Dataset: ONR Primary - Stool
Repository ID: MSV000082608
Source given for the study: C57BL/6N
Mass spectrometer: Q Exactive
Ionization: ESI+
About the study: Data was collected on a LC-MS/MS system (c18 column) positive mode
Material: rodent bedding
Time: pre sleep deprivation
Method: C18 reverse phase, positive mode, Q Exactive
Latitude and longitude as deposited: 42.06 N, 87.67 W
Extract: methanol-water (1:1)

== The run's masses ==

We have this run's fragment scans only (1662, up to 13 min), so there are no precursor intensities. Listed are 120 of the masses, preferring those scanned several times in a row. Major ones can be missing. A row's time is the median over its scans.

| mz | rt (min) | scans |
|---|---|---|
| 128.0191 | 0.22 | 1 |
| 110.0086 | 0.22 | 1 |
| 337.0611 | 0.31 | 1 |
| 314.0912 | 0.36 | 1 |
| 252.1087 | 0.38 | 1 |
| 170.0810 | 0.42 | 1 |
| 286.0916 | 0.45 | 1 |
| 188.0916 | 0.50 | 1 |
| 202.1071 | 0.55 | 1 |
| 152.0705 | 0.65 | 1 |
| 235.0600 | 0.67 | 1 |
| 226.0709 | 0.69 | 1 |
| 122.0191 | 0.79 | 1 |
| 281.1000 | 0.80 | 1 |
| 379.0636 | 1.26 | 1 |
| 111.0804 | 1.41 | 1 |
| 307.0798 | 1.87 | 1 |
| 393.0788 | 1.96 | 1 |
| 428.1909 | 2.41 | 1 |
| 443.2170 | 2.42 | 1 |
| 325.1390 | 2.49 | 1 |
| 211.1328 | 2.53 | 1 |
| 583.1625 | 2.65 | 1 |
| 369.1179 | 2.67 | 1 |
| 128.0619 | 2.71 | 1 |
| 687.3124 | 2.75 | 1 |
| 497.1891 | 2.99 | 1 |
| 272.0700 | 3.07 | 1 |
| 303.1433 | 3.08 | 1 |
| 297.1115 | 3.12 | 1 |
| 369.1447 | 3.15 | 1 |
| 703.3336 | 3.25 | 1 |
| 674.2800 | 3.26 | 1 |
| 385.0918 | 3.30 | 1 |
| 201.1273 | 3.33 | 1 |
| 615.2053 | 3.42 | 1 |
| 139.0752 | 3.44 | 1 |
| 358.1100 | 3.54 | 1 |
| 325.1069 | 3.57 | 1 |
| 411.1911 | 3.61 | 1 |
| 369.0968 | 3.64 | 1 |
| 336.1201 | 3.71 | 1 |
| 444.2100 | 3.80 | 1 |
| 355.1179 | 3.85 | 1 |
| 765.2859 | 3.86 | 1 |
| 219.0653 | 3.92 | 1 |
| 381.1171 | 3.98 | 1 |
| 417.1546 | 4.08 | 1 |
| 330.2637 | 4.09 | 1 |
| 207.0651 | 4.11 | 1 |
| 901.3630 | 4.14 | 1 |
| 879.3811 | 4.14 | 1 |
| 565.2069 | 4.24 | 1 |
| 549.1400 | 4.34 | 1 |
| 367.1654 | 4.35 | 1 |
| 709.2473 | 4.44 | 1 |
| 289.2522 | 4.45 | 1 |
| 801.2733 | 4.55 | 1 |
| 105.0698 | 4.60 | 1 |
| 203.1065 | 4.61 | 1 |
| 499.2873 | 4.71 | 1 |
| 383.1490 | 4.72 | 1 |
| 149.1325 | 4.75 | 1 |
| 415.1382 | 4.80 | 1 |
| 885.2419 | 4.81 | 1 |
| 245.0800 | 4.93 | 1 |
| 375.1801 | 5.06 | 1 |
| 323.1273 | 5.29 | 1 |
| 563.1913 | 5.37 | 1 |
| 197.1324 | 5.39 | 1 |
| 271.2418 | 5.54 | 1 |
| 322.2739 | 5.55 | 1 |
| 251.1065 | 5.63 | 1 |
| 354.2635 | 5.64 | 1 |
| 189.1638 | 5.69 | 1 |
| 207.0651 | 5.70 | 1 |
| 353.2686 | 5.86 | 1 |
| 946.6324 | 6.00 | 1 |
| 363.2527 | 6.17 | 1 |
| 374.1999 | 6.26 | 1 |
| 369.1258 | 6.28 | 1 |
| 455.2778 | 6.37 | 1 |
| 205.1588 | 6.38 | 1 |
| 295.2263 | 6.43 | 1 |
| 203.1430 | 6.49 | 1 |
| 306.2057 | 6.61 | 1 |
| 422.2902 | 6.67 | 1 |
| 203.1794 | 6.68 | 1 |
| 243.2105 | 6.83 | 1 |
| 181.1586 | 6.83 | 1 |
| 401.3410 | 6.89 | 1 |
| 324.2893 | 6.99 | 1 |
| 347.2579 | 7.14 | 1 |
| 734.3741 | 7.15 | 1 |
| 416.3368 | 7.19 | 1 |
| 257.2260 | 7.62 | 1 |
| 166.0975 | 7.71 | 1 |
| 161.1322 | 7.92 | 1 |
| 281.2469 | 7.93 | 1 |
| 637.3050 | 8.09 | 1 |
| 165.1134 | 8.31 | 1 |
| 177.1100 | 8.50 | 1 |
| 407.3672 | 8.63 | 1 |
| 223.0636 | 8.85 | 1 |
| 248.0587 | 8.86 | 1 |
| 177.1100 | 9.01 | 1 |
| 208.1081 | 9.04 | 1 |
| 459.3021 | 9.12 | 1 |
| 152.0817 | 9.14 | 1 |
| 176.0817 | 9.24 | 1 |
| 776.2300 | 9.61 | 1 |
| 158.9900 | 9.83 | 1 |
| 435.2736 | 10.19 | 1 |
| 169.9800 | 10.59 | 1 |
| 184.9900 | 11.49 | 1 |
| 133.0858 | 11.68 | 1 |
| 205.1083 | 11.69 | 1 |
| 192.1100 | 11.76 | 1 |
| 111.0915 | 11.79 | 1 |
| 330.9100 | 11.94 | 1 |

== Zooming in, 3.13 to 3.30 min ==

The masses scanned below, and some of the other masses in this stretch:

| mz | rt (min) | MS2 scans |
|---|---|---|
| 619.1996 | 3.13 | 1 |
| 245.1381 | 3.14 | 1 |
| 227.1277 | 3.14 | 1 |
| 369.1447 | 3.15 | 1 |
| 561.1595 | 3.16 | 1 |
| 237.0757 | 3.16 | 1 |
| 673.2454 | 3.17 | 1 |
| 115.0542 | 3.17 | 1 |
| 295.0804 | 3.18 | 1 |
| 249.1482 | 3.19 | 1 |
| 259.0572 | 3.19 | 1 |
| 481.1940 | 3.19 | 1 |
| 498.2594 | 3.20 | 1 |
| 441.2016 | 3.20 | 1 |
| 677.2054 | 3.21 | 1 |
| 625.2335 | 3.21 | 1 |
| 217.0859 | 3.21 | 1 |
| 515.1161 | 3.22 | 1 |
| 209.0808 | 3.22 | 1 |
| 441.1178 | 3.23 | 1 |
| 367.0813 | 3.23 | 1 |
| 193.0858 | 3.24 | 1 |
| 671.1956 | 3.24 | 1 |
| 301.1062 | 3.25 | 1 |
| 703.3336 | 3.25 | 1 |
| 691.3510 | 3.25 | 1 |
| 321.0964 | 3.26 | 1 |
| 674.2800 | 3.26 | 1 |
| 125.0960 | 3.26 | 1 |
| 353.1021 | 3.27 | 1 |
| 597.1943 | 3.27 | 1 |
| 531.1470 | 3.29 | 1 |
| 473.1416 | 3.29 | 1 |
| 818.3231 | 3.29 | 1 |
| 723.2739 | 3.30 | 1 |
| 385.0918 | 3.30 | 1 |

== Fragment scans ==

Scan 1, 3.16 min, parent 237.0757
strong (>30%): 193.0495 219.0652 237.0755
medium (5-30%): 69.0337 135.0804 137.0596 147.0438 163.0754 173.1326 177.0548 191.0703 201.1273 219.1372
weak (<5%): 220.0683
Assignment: Tentatively Radicinin, CC=Cc1cc2c(c(=O)o1)C(=O)C(O)C(C)O2 (C12H12O5, [M+H]+). Confidence 0.63. Likely class: Organooxygen compounds.
Assigned peaks: m/z 237.0755 C12H13O5+ (precursor); m/z 219.0652 C12H11O4+; m/z 193.0495 C10H9O4+; m/z 191.0703 C11H11O3+; m/z 177.0548 C10H9O3+; m/z 163.0754 C10H11O2+; m/z 147.0438 C9H7O2+; m/z 137.0596 C8H9O2+; m/z 135.0804 C9H11O+; m/z 69.0337 C4H5O+
Structure candidates for C12H12O5 [M+H]+, most likely first: Radicinin, CC=Cc1cc2c(c(=O)o1)C(=O)C(O)C(C)O2 (0.63); not listed (0.37)

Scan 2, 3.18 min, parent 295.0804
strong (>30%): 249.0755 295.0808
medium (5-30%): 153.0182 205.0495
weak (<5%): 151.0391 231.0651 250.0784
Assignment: Ion C14H15O7+, likely [M+H]+ of C14H14O7; structure open. Confidence 0.99. Likely class: Benzopyrans.
Assigned peaks: m/z 295.0808 C14H15O7+ (precursor); m/z 249.0755 C13H13O5+; m/z 231.0651 C13H11O4+; m/z 205.0495 C11H9O4+; m/z 153.0182 C7H5O4+; m/z 151.0391 C8H7O3+
Structure candidates for C14H14O7 [M+H]+, most likely first: O=C(O)C(O)CCCc1cc(=O)c2c(O)cc(O)cc2o1 (in silico) (0.15); not listed (0.85)

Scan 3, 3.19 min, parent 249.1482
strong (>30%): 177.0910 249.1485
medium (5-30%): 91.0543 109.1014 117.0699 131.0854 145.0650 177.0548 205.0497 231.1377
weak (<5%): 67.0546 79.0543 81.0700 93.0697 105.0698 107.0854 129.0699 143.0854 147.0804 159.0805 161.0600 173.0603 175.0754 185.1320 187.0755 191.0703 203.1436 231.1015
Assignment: The ion is C15H21O3+. Confidence 1.00.
Assigned peaks: m/z 249.1485 C15H21O3+ (precursor); m/z 231.1377 C15H19O2+; m/z 203.1436 C14H19O+; m/z 191.0703 C11H11O3+; m/z 187.0755 C12H11O2+; m/z 185.1320 C14H17+; m/z 177.0910 C11H13O2+; m/z 177.0548 C10H9O3+; m/z 175.0754 C11H11O2+; m/z 161.0600 C10H9O2+; m/z 159.0805 C11H11O+; m/z 147.0804 C10H11O+; m/z 145.0650 C10H9O+; m/z 143.0854 C11H11+; m/z 131.0854 C10H11+; m/z 129.0699 C10H9+; m/z 117.0699 C9H9+; m/z 109.1014 C8H13+; m/z 107.0854 C8H11+; m/z 105.0698 C8H9+; m/z 93.0697 C7H9+; m/z 91.0543 C7H7+; m/z 81.0700 C6H9+; m/z 79.0543 C6H7+; m/z 67.0546 C5H7+

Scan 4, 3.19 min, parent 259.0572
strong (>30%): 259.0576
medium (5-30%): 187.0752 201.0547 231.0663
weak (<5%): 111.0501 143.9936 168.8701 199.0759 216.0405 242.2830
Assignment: Comes out with scan 1, and the two masses fit one molecule, C12H12O5, as [M+H]+ there and [M+Na]+ here. The ion is then C12H12NaO5+.

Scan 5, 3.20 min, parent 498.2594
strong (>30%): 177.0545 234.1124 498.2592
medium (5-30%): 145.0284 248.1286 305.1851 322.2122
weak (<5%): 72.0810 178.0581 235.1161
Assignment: C27H35N3O6, seen as [M+H]+. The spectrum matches Di-feruloyl-spermidine, COc1cc(C=CC(=O)NCCCCNCCCNC(=O)C=Cc2ccc(O)c(OC)c2)ccc1O (MSI level 2). Compound class: Benzenoids / Phenols.
Assigned peaks: m/z 498.2592 C27H36N3O6+ (precursor); m/z 322.2122 C17H28N3O3+; m/z 305.1851 C17H25N2O3+; m/z 234.1124 C13H16NO3+ (piece *CCCNC(=O)C=Cc1ccc(O)c(OC)c1); m/z 177.0545 C10H9O3+ feruloyl acylium; m/z 145.0284 C9H5O2+

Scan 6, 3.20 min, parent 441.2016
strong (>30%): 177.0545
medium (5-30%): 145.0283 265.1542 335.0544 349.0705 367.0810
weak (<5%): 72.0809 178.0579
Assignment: Formula C24H28N2O6, ion [M+H]+. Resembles Diferuloyl putrescine (c1(OC)cc(C=CC(=O)NCCCCNC(=O)C=Cc2ccc(O)c(OC)c2)ccc1O) but not peak for peak; possibly an isomer. Belongs to Phenols.
Assigned peaks: m/z 265.1542 C14H21N2O3+; m/z 177.0545 C10H9O3+; m/z 145.0283 C9H5O2+

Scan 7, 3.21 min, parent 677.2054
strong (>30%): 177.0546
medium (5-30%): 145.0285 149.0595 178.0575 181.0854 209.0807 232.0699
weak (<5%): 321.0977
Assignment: Formula candidates: C30H38NaO16+, score 0.38. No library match.

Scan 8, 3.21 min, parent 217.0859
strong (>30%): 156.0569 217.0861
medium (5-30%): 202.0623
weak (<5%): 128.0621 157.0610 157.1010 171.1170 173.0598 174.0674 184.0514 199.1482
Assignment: The ion is C13H13O3+. Confidence 1.00.
Assigned peaks: m/z 217.0861 C13H13O3+ (precursor); m/z 202.0623 C12H10O3+•; m/z 173.0598 C11H9O2+; m/z 156.0569 C11H8O+•

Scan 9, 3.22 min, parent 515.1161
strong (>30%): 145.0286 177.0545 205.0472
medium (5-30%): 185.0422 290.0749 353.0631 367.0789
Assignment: Losses from the precursor: C6H10O5 to 353.0631. No formula scored well. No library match.

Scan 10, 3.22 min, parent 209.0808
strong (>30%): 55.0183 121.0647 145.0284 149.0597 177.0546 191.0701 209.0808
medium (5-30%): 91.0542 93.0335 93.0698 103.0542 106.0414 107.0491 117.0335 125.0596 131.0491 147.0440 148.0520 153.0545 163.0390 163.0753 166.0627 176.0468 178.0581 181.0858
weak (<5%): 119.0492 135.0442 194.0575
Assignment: [M+H]+, C11H12O4, COc1cc(C=CC=O)cc(OC)c1O, Sinapaldehyde [level 2] Stereochemistry is not determined. Class: Benzenoids / Phenols.
Assigned peaks: m/z 209.0808 C11H13O4+ (precursor); m/z 191.0701 C11H11O3+; m/z 177.0546 C10H9O3+ feruloyl acylium; m/z 153.0545 C8H9O3+ (piece *c1cc(OC)c(O)c(OC)c1); m/z 149.0597 C9H9O2+; m/z 147.0440 C9H7O2+ coumaroyl acylium; m/z 145.0284 C9H5O2+; m/z 131.0491 C9H7O+; m/z 121.0647 C8H9O+; m/z 119.0492 C8H7O+; m/z 117.0335 C8H5O+; m/z 107.0491 C7H7O+; m/z 103.0542 C8H7+; m/z 93.0698 C7H9+; m/z 91.0542 C7H7+ benzyl/tropylium; m/z 55.0183 C3H3O+

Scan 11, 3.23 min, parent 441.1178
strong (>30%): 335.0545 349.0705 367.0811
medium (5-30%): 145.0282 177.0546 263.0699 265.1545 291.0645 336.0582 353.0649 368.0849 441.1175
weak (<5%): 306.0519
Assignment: Ion C23H21O9+, likely [M+H]+ of C23H20O9; structure open. Confidence 0.84.
Assigned peaks: m/z 441.1175 C23H21O9+ (precursor); m/z 367.0811 C20H15O7+; m/z 353.0649 C19H13O7+; m/z 349.0705 C20H13O6+; m/z 335.0545 C19H11O6+; m/z 291.0645 C18H11O4+; m/z 263.0699 C17H11O3+; m/z 177.0546 C10H9O3+; m/z 145.0282 C9H5O2+

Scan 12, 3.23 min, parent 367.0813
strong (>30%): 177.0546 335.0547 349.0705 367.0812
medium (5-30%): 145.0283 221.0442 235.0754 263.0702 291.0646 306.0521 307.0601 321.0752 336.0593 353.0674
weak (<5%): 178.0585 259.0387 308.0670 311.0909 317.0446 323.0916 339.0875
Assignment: The ion is C20H15O7+. Confidence 1.00.
Assigned peaks: m/z 367.0812 C20H15O7+ (precursor); m/z 349.0705 C20H13O6+; m/z 339.0875 C19H15O6+; m/z 335.0547 C19H11O6+; m/z 323.0916 C19H15O5+; m/z 321.0752 C19H13O5+; m/z 311.0909 C18H15O5+; m/z 307.0601 C18H11O5+; m/z 306.0521 C18H10O5+•; m/z 291.0646 C18H11O4+; m/z 263.0702 C17H11O3+; m/z 235.0754 C16H11O2+; m/z 221.0442 C11H9O5+; m/z 177.0546 C10H9O3+; m/z 145.0283 C9H5O2+

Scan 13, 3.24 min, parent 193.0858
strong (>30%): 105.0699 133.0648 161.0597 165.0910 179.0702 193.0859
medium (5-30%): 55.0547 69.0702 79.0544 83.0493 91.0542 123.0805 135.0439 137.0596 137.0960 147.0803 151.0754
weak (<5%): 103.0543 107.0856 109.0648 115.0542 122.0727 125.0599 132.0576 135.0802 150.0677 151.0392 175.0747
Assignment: The ion is C11H13O3+. Confidence 1.00.
Assigned peaks: m/z 193.0859 C11H13O3+ (precursor); m/z 179.0702 C10H11O3+; m/z 175.0747 C11H11O2+; m/z 165.0910 C10H13O2+; m/z 161.0597 C10H9O2+; m/z 151.0754 C9H11O2+; m/z 151.0392 C8H7O3+; m/z 147.0803 C10H11O+; m/z 137.0960 C9H13O+; m/z 137.0596 C8H9O2+; m/z 135.0802 C9H11O+; m/z 135.0439 C8H7O2+; m/z 133.0648 C9H9O+; m/z 125.0599 C7H9O2+; m/z 123.0805 C8H11O+; m/z 115.0542 C9H7+; m/z 109.0648 C7H9O+; m/z 107.0856 C8H11+; m/z 105.0699 C8H9+; m/z 103.0543 C8H7+; m/z 91.0542 C7H7+; m/z 83.0493 C5H7O+; m/z 79.0544 C6H7+; m/z 69.0702 C5H9+; m/z 55.0547 C4H7+

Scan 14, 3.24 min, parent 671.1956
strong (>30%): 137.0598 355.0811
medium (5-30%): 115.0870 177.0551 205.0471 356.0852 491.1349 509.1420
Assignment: The ion is C33H35O15+. Confidence 1.00.
Assigned peaks: m/z 491.1349 C27H23O9+; m/z 355.0811 C19H15O7+; m/z 177.0551 C10H9O3+; m/z 137.0598 C8H9O2+

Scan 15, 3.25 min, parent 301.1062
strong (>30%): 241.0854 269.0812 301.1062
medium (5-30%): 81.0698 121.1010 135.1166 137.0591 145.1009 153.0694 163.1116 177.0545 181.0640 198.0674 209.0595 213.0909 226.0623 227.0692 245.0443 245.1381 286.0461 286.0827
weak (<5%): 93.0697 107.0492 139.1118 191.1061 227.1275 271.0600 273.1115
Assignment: Ion formula probably C17H17O5+. Confidence 0.85.
Assigned peaks: m/z 301.1062 C17H17O5+ (precursor); m/z 286.0827 C16H14O5+•; m/z 273.1115 C16H17O4+; m/z 271.0600 C15H11O5+; m/z 269.0812 C16H13O4+; m/z 245.0443 C13H9O5+; m/z 241.0854 C15H13O3+; m/z 226.0623 C14H10O3+•; m/z 213.0909 C14H13O2+; m/z 209.0595 C14H9O2+; m/z 198.0674 C13H10O2+•; m/z 181.0640 C13H9O+; m/z 177.0545 C10H9O3+; m/z 153.0694 C12H9+; m/z 145.1009 C11H13+; m/z 137.0591 C8H9O2+; m/z 121.1010 C9H13+; m/z 107.0492 C7H7O+; m/z 93.0697 C7H9+; m/z 81.0698 C6H9+
Structure candidates for C17H16O5 [M+H]+, most likely first: 3,4,6-trimethoxyphenanthrene-2,7-diol, COc1cc2c(ccc3cc(O)c(OC)c(OC)c32)cc1O (0.14); not listed (0.86)

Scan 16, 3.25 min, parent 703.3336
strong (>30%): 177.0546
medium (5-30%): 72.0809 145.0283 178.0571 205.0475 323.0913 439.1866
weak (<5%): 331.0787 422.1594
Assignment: Ion C38H47N4O9+, likely [M+H]+ of C38H46N4O9; structure open. Confidence 0.93.
Assigned peaks: m/z 439.1866 C24H27N2O6+; m/z 422.1594 C24H24NO6+; m/z 323.0913 C19H15O5+; m/z 177.0546 C10H9O3+; m/z 145.0283 C9H5O2+; m/z 72.0809 C4H10N+

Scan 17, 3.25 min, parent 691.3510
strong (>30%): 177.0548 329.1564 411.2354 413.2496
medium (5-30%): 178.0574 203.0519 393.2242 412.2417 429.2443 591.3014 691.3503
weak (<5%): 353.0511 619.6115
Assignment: Formula candidates: C31H56NaO15+, score 0.44. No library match.

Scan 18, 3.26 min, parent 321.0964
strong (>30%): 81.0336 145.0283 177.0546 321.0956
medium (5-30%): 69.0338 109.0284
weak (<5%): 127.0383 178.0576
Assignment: The ion is C16H17O7+. Confidence 0.94. Likely class: Cinnamic acids and derivatives.
Assigned peaks: m/z 321.0956 C16H17O7+ (precursor); m/z 177.0546 C10H9O3+; m/z 145.0283 C9H5O2+; m/z 127.0383 C6H7O3+; m/z 109.0284 C6H5O2+; m/z 81.0336 C5H5O+; m/z 69.0338 C4H5O+

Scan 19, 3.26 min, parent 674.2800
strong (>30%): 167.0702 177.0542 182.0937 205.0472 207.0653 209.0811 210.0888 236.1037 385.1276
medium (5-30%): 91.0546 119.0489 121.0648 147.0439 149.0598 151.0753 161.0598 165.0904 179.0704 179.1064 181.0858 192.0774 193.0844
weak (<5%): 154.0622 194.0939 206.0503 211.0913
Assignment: Formula candidates: C34H44NO13+, score 0.52. Assuming C34H44NO13+: assigned ions: 385.1276 C21H21O7+, 209.0811 C11H13O4+, 207.0653 C11H11O4+, 181.0858 C10H13O3+, 179.1064 C11H15O2+, 179.0704 C10H11O3+, 177.0542 C10H9O3+, 167.0702 C9H11O3+, 165.0904 C10H13O2+, 161.0598 C10H9O2+, 151.0753 C9H11O2+, 149.0598 C9H9O2+, 147.0439 C9H7O2+, 121.0648 C8H9O+, 119.0489 C8H7O+, 91.0546 C7H7+. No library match.

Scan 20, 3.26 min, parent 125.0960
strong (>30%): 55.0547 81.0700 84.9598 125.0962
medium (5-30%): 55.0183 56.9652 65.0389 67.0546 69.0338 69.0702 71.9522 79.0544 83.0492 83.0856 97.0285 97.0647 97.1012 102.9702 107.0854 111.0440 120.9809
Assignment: The ion is C8H13O+. Confidence 1.00.
Assigned peaks: m/z 125.0962 C8H13O+ (precursor); m/z 107.0854 C8H11+; m/z 97.1012 C7H13+; m/z 97.0647 C6H9O+; m/z 83.0856 C6H11+; m/z 83.0492 C5H7O+; m/z 81.0700 C6H9+; m/z 79.0544 C6H7+; m/z 69.0702 C5H9+; m/z 69.0338 C4H5O+; m/z 67.0546 C5H7+; m/z 65.0389 C5H5+; m/z 55.0547 C4H7+; m/z 55.0183 C3H3O+

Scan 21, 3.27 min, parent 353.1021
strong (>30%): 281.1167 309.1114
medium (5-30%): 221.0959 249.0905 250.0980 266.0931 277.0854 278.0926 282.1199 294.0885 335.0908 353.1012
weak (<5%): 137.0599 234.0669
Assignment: The ion is C20H17O6+. Confidence 0.97.
Assigned peaks: m/z 353.1012 C20H17O6+ (precursor); m/z 335.0908 C20H15O5+; m/z 309.1114 C19H17O4+; m/z 281.1167 C18H17O3+; m/z 277.0854 C18H13O3+; m/z 249.0905 C17H13O2+; m/z 221.0959 C16H13O+; m/z 137.0599 C8H9O2+

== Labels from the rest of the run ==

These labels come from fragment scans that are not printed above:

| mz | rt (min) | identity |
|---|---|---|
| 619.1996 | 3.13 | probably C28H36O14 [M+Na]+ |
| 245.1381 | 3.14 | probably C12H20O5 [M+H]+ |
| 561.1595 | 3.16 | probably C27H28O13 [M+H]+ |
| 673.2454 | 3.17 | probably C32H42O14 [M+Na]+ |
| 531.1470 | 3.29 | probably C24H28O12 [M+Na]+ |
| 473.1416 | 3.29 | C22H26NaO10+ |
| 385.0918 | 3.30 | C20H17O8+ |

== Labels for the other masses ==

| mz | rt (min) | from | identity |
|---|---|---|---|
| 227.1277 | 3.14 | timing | probably [M+H-H2O]+ of the molecule that gives 245.1381 (C12H20O5) |
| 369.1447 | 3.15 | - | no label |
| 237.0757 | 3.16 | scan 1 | tentatively Radicinin, C12H12O5 [M+H]+ |
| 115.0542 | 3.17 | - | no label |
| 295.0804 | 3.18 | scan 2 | probably C14H14O7 [M+H]+ |
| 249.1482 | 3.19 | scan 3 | C15H21O3+ |
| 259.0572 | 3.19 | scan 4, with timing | probably [M+Na]+ of the molecule that gives 237.0757 (tentatively Radicinin) |
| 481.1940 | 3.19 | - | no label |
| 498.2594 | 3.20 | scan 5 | putatively Di-feruloyl-spermidine, C27H35N3O6 [M+H]+ |
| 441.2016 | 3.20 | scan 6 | tentatively Diferuloyl putrescine or an isomer, C24H28N2O6 [M+H]+ |
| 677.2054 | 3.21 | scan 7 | no label |
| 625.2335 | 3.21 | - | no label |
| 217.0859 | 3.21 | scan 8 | C13H13O3+ |
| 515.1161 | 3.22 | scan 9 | no label |
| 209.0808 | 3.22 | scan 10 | putatively Sinapaldehyde, C11H12O4 [M+H]+ |
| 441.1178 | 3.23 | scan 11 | probably C23H20O9 [M+H]+ |
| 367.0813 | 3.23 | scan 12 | C20H15O7+ |
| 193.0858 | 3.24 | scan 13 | C11H13O3+ |
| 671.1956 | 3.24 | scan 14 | C33H35O15+ |
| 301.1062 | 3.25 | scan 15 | tentatively C17H17O5+ |
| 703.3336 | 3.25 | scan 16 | probably C38H46N4O9 [M+H]+ |
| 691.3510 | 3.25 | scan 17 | no label |
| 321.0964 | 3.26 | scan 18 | C16H17O7+ |
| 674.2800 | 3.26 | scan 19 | no label |
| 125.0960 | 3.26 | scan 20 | C8H13O+ |
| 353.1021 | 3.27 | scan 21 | C20H17O6+ |
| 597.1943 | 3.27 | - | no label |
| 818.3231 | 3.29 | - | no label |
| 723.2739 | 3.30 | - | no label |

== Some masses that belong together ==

- At 3.14 min, 2 masses probably come from one molecule, C12H20O5: 245.1381 [M+H]+ and 227.1277 [M+H-H2O]+.
- At 3.16 min, 2 masses probably come from one molecule, tentatively Radicinin (C12H12O5): 237.0757 [M+H]+ and 259.0572 [M+Na]+.